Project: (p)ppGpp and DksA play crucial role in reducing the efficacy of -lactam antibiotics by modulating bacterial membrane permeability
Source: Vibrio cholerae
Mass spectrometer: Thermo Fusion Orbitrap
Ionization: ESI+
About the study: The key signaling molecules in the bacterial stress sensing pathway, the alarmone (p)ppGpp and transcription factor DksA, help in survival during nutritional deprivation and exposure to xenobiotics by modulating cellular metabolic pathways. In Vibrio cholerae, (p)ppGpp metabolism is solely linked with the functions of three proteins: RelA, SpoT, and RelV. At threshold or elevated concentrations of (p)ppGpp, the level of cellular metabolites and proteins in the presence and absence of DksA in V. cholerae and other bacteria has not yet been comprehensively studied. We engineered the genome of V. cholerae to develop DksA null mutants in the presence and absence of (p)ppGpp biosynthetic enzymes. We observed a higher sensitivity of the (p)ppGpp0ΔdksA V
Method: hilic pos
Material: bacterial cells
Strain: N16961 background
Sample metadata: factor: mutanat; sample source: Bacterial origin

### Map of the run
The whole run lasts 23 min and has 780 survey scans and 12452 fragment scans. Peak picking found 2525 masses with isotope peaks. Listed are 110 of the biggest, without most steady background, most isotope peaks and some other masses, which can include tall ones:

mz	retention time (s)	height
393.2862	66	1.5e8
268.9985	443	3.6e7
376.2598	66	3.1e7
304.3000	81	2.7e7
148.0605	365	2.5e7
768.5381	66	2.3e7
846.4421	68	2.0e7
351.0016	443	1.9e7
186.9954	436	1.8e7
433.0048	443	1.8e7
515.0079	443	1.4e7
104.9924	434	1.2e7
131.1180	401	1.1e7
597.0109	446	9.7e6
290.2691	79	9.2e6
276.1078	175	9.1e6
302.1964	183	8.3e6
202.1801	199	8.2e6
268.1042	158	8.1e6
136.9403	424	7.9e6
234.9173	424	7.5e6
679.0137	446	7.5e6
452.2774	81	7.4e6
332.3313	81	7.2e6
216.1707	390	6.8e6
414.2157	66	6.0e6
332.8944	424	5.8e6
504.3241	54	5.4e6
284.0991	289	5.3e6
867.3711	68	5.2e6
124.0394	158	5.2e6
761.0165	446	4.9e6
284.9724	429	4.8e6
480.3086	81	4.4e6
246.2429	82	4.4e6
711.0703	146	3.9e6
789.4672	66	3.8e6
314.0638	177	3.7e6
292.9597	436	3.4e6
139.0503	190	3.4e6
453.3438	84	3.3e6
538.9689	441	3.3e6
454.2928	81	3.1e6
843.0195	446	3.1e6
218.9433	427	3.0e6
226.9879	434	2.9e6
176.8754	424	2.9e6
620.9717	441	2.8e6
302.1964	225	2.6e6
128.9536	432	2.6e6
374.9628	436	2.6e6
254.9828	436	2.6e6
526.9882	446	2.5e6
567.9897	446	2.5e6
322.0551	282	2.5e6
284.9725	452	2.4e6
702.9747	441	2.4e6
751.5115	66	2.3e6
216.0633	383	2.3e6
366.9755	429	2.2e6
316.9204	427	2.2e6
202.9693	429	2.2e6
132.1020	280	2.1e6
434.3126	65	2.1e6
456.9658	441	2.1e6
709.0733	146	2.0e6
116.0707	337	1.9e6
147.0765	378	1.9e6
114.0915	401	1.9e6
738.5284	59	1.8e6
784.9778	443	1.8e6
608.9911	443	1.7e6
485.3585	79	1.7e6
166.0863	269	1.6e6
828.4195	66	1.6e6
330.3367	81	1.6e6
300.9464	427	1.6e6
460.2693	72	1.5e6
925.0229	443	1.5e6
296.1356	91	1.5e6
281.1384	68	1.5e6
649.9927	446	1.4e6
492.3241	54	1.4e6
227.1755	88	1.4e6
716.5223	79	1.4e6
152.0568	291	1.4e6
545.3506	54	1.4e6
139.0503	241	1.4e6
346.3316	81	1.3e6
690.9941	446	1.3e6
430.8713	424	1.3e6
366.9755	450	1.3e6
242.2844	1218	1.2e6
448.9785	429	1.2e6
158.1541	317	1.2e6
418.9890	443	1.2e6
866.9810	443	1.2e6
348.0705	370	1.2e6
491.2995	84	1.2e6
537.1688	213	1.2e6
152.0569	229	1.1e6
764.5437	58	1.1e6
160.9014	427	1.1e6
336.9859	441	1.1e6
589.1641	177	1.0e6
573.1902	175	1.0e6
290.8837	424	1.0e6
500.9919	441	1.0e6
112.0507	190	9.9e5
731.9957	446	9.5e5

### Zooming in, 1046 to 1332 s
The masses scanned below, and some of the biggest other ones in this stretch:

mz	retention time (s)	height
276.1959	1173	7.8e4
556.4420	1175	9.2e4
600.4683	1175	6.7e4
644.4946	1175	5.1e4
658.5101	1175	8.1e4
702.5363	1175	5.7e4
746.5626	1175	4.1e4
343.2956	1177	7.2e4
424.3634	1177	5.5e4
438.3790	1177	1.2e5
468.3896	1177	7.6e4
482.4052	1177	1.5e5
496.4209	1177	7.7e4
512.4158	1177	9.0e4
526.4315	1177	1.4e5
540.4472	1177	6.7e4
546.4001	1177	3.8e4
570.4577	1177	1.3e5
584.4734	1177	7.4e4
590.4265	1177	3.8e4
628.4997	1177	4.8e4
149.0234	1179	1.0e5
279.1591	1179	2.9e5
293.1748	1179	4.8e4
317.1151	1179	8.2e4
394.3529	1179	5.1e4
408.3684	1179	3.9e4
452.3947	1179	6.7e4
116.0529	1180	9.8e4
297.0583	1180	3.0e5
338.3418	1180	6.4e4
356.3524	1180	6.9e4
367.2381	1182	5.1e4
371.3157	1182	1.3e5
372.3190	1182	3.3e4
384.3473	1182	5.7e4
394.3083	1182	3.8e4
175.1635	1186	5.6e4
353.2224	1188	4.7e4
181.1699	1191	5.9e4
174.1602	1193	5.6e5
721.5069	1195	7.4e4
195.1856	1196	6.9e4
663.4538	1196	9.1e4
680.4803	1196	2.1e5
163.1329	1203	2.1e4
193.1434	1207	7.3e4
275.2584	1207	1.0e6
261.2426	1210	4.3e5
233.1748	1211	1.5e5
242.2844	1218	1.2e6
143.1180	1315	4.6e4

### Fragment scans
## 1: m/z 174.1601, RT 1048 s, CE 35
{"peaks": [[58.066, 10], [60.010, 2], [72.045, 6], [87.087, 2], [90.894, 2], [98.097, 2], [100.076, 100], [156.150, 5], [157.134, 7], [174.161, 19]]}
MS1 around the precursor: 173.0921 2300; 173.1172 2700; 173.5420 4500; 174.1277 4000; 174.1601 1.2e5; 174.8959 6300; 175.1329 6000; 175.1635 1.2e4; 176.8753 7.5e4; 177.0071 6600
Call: Tentatively N-[3-(3-aminopropylamino)propyl]acetamide, CC(=O)NCCCNCCCN (C8H19N3O, [M+H]+). Class: Carboxylic acids and derivatives.
Structure candidates for C8H19N3O [M+H]+, most likely first: N-[3-(3-aminopropylamino)propyl]acetamide, CC(=O)NCCCNCCCN, p=0.52; something else, p=0.48
Peak formulas, by exact mass: 174.161 = C8H20N3O+ precursor; 157.134 = C8H17N2O+ loss of NH3; 156.150 = C8H18N3+ loss of H2O; 100.076 = C5H10NO+ loss of C3H10N2; 72.045 = C3H6NO+; 58.066 = C3H8N+

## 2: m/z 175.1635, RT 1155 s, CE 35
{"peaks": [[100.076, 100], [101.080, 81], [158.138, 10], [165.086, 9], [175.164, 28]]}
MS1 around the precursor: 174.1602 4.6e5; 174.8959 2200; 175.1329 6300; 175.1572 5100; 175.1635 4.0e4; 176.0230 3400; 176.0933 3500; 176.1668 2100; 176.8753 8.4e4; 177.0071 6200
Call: Tentatively N-[3-(3-aminopropylamino)propyl]acetamide, CC(=O)NCCCNCCCN (C8H19N3O, [M+H]+). Class: Carboxylic acids and derivatives. The selected precursor is its M+1 isotope peak.

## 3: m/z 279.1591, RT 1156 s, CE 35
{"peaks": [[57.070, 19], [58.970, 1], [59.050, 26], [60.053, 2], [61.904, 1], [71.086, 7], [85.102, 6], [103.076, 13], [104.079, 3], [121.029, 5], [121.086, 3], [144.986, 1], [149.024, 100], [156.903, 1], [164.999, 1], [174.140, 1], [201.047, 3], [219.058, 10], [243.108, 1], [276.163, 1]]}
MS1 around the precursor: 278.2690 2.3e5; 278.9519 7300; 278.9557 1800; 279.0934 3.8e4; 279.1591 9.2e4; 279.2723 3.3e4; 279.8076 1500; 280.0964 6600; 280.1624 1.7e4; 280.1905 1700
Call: Ion C16H23O4+, likely [M+H]+ of C16H22O4; structure open. Class: Benzene and substituted derivatives.
Peak formulas, by exact mass: 149.024 = C8H5O3+; 121.029 = C7H5O2+; 103.076 = C5H11O2+; 85.102 = C6H13+; 71.086 = C5H11+; 59.050 = C3H7O+; 57.070 = C4H9+

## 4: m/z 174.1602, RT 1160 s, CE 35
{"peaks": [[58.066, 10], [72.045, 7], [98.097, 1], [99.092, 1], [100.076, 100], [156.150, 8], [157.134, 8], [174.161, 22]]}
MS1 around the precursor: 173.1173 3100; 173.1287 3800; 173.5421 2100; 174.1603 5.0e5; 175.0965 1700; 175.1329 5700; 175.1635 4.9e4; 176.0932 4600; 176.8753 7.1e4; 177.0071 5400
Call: The ion is C8H20N3O+. Class: Carboxylic acids and derivatives.
Peak formulas, by exact mass: 174.161 = C8H20N3O+ precursor; 157.134 = C8H17N2O+ loss of NH3; 156.150 = C8H18N3+ loss of H2O; 100.076 = C5H10NO+ loss of C3H10N2; 72.045 = C3H6NO+; 58.066 = C3H8N+

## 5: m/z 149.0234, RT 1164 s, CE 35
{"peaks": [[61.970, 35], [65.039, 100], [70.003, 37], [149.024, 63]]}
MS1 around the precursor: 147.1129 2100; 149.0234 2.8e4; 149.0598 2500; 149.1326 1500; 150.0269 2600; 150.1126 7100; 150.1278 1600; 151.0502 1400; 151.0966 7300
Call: The ion is C8H5O3+.
Peak formulas, by exact mass: 149.024 = C8H5O3+ precursor; 65.039 = C5H5+ loss of C3O3

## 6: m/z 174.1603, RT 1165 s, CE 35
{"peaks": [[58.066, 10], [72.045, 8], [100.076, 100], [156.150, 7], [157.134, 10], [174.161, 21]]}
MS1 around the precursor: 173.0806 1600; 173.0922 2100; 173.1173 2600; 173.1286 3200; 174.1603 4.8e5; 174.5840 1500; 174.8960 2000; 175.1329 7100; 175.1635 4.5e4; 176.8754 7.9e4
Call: The ion is C8H20N3O+. Class: Carboxylic acids and derivatives.
Peak formulas, by exact mass: 174.161 = C8H20N3O+ precursor; 157.134 = C8H17N2O+ loss of NH3; 156.150 = C8H18N3+ loss of H2O; 100.076 = C5H10NO+ loss of C3H10N2; 72.045 = C3H6NO+; 58.066 = C3H8N+

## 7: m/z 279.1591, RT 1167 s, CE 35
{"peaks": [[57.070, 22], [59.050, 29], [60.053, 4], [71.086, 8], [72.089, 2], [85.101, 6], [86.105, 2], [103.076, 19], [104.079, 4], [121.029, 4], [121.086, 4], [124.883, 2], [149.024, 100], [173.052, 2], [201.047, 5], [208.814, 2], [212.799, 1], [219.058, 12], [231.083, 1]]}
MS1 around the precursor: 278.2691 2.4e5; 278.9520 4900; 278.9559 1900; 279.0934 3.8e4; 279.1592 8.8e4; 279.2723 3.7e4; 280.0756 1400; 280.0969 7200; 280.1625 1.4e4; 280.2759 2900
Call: The ion is C16H23O4+. Class: Benzene and substituted derivatives.
Peak formulas, by exact mass: 149.024 = C8H5O3+; 103.076 = C5H11O2+; 85.101 = C6H13+; 71.086 = C5H11+; 59.050 = C3H7O+; 57.070 = C4H9+

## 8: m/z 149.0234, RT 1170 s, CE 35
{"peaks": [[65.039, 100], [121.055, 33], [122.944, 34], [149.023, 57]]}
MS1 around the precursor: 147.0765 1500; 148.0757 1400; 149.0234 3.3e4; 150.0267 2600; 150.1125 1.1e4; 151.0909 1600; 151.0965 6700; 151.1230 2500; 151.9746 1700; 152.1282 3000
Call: The ion is C8H5O3+.
Peak formulas, by exact mass: 149.023 = C8H5O3+ precursor; 65.039 = C5H5+ loss of C3O3

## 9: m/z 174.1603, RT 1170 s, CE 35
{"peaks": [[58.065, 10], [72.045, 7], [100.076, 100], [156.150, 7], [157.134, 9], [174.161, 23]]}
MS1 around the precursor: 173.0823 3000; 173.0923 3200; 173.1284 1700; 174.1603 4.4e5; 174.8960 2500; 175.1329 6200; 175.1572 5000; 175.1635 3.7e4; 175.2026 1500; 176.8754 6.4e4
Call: The ion is C8H20N3O+. Class: Carboxylic acids and derivatives.
Peak formulas, by exact mass: 174.161 = C8H20N3O+ precursor; 157.134 = C8H17N2O+ loss of NH3; 156.150 = C8H18N3+ loss of H2O; 100.076 = C5H10NO+ loss of C3H10N2; 72.045 = C3H6NO+; 58.065 = C3H8N+

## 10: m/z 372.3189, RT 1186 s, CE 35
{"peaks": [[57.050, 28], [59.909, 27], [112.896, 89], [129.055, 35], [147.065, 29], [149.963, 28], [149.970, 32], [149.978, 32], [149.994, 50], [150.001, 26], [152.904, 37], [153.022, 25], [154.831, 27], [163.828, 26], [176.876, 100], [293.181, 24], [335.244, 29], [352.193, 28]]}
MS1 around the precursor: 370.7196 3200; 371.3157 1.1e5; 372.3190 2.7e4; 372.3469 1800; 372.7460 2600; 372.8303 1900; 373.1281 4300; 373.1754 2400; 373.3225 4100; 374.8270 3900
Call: The ion is C22H43O4+. The selected precursor is its M+1 isotope peak.

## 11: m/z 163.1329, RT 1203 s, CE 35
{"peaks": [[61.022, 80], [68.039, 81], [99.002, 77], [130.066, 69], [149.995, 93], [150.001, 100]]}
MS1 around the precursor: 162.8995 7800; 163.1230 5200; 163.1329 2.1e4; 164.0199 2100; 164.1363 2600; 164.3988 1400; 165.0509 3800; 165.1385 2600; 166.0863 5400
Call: Tentative composition C8H19O3+. Some main peaks are unassigned, so the spectrum may be mixed.

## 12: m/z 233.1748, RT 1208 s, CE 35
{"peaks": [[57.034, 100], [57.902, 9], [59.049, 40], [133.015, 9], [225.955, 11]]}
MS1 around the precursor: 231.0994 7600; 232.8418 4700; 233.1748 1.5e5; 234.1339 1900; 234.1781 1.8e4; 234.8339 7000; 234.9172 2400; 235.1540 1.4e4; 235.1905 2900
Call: The ion is C12H25O4+.
Structure candidates, most likely first: 3-[3-(3-prop-2-enoxypropoxy)propoxy]propan-1-ol, C=CCOCCCOCCCOCCCO as [M+H]+, p=0.10; Tetrapropylene glycol, CC(O)COC(C)COC(C)COC(C)CO as [M+H-H2O]+, p=0.06; something else, p=0.84
Peak formulas, by exact mass: 59.049 = C3H7O+; 57.034 = C3H5O+

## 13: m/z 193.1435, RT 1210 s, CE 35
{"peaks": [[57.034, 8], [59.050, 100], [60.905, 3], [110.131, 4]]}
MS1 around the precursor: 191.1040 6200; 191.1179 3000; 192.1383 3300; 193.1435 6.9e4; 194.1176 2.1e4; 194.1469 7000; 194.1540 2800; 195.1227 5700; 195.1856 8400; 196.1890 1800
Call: The ion is C9H21O4+.
Peak formulas, by exact mass: 59.050 = C3H7O+; 57.034 = C3H5O+

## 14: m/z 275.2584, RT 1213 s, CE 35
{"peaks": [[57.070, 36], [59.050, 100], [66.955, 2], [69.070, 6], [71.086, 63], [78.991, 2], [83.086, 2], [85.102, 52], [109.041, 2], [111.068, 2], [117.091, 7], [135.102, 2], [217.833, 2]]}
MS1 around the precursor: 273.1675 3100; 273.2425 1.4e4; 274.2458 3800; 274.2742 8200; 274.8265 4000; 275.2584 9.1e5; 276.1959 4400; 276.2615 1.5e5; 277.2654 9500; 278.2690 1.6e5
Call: Ion C16H35O3+, likely [M+H]+ of C16H34O3; structure open.
Structure candidates for C16H34O3 [M+H]+, most likely first: 1-(1-decoxypropan-2-yloxy)propan-2-ol, CCCCCCCCCCOCC(C)OCC(C)O, p=0.11; CC(C)CCCC(C)CCOCC(C)OCC(C)O (in silico), p=0.08; something else, p=0.81
Peak formulas, by exact mass: 117.091 = C6H13O2+; 85.102 = C6H13+; 71.086 = C5H11+; 69.070 = C5H9+; 59.050 = C3H7O+; 57.070 = C4H9+

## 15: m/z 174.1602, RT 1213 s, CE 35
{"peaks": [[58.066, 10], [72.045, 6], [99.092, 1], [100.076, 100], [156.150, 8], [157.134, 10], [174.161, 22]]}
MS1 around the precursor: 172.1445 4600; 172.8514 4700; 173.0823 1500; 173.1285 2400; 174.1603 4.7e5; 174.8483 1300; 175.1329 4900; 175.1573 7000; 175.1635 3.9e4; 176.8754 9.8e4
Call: The ion is C8H20N3O+. Class: Carboxylic acids and derivatives.
Peak formulas, by exact mass: 174.161 = C8H20N3O+ precursor; 157.134 = C8H17N2O+ loss of NH3; 156.150 = C8H18N3+ loss of H2O; 100.076 = C5H10NO+ loss of C3H10N2; 72.045 = C3H6NO+; 58.066 = C3H8N+

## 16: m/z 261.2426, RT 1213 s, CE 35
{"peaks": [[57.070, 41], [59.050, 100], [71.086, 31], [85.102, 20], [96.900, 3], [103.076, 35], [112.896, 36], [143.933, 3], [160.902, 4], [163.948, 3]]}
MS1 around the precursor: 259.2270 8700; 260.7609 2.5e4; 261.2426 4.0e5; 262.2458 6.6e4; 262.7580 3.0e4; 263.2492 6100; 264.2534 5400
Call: Ion C15H33O3+, likely [M+H]+ of C15H32O3; structure open. Class: Organooxygen compounds.
Structure candidates for C15H32O3 [M+H]+, most likely first: 1-[2-(2-methoxyethoxy)ethoxy]decane, CCCCCCCCCCOCCOCCOC, p=0.45; something else, p=0.55
Peak formulas, by exact mass: 103.076 = C5H11O2+; 85.102 = C6H13+; 71.086 = C5H11+; 59.050 = C3H7O+; 57.070 = C4H9+

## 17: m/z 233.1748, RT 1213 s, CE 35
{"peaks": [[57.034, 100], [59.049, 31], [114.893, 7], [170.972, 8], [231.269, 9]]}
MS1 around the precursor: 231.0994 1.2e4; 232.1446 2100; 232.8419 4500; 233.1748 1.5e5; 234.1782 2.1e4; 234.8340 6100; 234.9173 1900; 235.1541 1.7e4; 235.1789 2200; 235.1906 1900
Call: The ion is C12H25O4+.
Structure candidates, most likely first: CC=COC(C)COCC(C)OCC(C)O as [M+H]+ (in silico), p=0.07; Tetrapropylene glycol, CC(O)COC(C)COC(C)COC(C)CO as [M+H-H2O]+, p=0.05; something else, p=0.88
Peak formulas, by exact mass: 59.049 = C3H7O+; 57.034 = C3H5O+

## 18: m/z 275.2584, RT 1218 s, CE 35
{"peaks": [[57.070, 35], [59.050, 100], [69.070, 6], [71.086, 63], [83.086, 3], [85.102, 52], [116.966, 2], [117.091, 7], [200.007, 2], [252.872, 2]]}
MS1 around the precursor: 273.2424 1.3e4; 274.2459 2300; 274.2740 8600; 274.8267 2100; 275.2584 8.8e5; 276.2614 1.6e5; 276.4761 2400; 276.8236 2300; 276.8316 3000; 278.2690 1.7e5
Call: Ion C16H35O3+, likely [M+H]+ of C16H34O3; structure open.
Structure candidates for C16H34O3 [M+H]+, most likely first: 1-(1-decoxypropan-2-yloxy)propan-2-ol, CCCCCCCCCCOCC(C)OCC(C)O, p=0.11; CC(C)CCCC(C)CCOCC(C)OCC(C)O (in silico), p=0.08; something else, p=0.81
Peak formulas, by exact mass: 117.091 = C6H13O2+; 85.102 = C6H13+; 71.086 = C5H11+; 69.070 = C5H9+; 59.050 = C3H7O+; 57.070 = C4H9+

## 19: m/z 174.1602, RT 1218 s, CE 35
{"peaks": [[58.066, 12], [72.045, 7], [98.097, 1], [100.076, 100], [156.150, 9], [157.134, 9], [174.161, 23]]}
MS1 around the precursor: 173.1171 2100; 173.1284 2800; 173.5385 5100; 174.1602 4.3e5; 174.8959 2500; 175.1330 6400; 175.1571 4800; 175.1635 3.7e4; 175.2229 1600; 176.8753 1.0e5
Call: The ion is C8H20N3O+. Class: Carboxylic acids and derivatives.
Peak formulas, by exact mass: 174.161 = C8H20N3O+ precursor; 157.134 = C8H17N2O+ loss of NH3; 156.150 = C8H18N3+ loss of H2O; 100.076 = C5H10NO+ loss of C3H10N2; 72.045 = C3H6NO+; 58.066 = C3H8N+

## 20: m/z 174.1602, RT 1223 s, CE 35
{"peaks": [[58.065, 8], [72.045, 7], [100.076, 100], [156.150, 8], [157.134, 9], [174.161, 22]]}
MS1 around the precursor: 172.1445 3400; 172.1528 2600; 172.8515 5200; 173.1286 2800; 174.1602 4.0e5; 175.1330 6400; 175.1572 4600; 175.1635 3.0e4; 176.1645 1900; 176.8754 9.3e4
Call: The ion is C8H20N3O+. Class: Carboxylic acids and derivatives.
Peak formulas, by exact mass: 174.161 = C8H20N3O+ precursor; 157.134 = C8H17N2O+ loss of NH3; 156.150 = C8H18N3+ loss of H2O; 100.076 = C5H10NO+ loss of C3H10N2; 72.045 = C3H6NO+; 58.065 = C3H8N+

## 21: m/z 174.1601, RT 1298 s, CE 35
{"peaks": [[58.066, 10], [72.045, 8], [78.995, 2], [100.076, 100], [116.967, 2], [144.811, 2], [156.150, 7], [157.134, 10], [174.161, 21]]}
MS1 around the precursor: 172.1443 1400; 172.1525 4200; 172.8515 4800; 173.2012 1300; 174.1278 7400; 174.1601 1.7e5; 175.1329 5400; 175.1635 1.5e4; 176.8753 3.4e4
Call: Tentatively N-[3-(3-aminopropylamino)propyl]acetamide, CC(=O)NCCCNCCCN (C8H19N3O, [M+H]+). Class: Carboxylic acids and derivatives.
Structure candidates for C8H19N3O [M+H]+, most likely first: N-[3-(3-aminopropylamino)propyl]acetamide, CC(=O)NCCCNCCCN, p=0.52; something else, p=0.48
Peak formulas, by exact mass: 174.161 = C8H20N3O+ precursor; 157.134 = C8H17N2O+ loss of NH3; 156.150 = C8H18N3+ loss of H2O; 100.076 = C5H10NO+ loss of C3H10N2; 72.045 = C3H6NO+; 58.066 = C3H8N+

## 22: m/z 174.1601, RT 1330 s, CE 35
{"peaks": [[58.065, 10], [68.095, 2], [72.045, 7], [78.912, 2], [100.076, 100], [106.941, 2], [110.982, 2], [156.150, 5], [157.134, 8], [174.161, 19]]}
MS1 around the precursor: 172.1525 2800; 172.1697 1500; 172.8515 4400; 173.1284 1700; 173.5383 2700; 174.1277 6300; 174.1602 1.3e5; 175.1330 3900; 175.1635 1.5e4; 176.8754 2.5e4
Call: Tentatively N-[3-(3-aminopropylamino)propyl]acetamide, CC(=O)NCCCNCCCN (C8H19N3O, [M+H]+). Class: Carboxylic acids and derivatives.
Structure candidates for C8H19N3O [M+H]+, most likely first: N-[3-(3-aminopropylamino)propyl]acetamide, CC(=O)NCCCNCCCN, p=0.52; something else, p=0.48
Peak formulas, by exact mass: 174.161 = C8H20N3O+ precursor; 157.134 = C8H17N2O+ loss of NH3; 156.150 = C8H18N3+ loss of H2O; 100.076 = C5H10NO+ loss of C3H10N2; 72.045 = C3H6NO+; 58.065 = C3H8N+

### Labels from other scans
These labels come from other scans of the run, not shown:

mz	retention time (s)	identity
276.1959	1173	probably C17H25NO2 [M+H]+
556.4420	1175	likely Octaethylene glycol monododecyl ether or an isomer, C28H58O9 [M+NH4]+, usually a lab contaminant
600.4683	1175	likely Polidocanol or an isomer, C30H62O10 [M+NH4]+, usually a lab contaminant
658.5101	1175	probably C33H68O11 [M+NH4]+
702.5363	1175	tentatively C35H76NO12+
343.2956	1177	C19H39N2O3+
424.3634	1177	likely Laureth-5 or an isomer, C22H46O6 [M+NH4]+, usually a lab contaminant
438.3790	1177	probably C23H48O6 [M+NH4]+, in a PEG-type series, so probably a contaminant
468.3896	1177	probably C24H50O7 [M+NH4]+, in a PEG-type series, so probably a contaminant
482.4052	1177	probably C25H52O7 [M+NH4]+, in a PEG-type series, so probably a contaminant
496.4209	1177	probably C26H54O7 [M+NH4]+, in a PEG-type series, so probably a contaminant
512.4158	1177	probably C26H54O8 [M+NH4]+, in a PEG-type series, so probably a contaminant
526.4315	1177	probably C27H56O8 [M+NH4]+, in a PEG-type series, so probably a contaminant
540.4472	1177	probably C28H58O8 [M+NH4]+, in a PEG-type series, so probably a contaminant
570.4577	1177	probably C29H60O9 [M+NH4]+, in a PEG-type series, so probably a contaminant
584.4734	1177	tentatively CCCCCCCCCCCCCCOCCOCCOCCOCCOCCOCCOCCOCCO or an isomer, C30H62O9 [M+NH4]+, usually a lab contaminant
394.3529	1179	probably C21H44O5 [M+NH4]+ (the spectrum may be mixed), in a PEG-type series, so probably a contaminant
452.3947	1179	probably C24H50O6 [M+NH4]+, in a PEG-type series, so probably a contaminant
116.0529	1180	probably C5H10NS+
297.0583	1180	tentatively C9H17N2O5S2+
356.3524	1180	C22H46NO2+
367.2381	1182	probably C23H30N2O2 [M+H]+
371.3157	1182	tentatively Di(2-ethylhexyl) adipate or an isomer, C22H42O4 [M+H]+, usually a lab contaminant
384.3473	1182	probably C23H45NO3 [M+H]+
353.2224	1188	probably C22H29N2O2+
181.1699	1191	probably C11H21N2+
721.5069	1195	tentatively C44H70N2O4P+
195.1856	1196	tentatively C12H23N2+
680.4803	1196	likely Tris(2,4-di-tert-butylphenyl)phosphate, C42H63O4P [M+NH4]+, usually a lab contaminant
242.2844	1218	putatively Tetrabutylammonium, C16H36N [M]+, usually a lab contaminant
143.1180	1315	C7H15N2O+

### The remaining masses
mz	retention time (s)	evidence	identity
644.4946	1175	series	likely a PEG-type polymer or detergent, one of a series 44.026 Da apart in neutral mass
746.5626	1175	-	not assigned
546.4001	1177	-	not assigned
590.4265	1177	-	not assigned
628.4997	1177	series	likely a PEG-type polymer or detergent, one of a series 44.026 Da apart in neutral mass
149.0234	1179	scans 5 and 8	C8H5O3+
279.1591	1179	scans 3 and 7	probably C16H22O4 [M+H]+
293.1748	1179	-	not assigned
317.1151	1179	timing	probably [M+K]+ of the molecule that gives 279.1591 (C16H22O4)
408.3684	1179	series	likely a PEG-type polymer or detergent, one of a series 44.026 Da apart in neutral mass
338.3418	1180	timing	probably [M+H-H2O]+ of the molecule that gives 356.3524 (C22H45NO2)
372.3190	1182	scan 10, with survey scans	probably an isotope peak of 371.3157
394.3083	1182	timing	probably [M+K]+ of the molecule that gives 356.3524 (C22H45NO2)
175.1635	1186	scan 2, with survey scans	probably an isotope peak of 174.1602
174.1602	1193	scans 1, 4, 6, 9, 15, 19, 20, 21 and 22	tentatively N-[3-(3-aminopropylamino)propyl]acetamide, C8H19N3O [M+H]+
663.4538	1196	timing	probably [M+H]+ of the molecule that gives 680.4803 (likely Tris(2,4-di-tert-butylphenyl)phosphate), usually a lab contaminant
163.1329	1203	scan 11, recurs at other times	tentatively C8H19O3+ (the spectrum may be mixed) (perhaps background, or a peak's tail)
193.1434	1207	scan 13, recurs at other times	C9H21O4+ (perhaps background, or a peak's tail)
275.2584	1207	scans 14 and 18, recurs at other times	probably C16H34O3 [M+H]+ (perhaps background, or a peak's tail)
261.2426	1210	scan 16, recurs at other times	probably C15H32O3 [M+H]+ (perhaps background, or a peak's tail)
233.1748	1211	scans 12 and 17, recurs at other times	C12H25O4+ (perhaps background, or a peak's tail)

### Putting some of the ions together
- At 1179 s, 2 masses probably come from one molecule, C16H22O4: 279.1591 [M+H]+ and 317.1151 [M+K]+.
- At 1180 s, 3 masses probably come from one molecule, C22H45NO2: 356.3524 [M+H]+, 394.3083 [M+K]+ and 338.3418 [M+H-H2O]+.
- At 1196 s, 2 masses probably come from one molecule, likely Tris(2,4-di-tert-butylphenyl)phosphate (C42H63O4P), usually a lab contaminant: 680.4803 [M+NH4]+ and 663.4538 [M+H]+.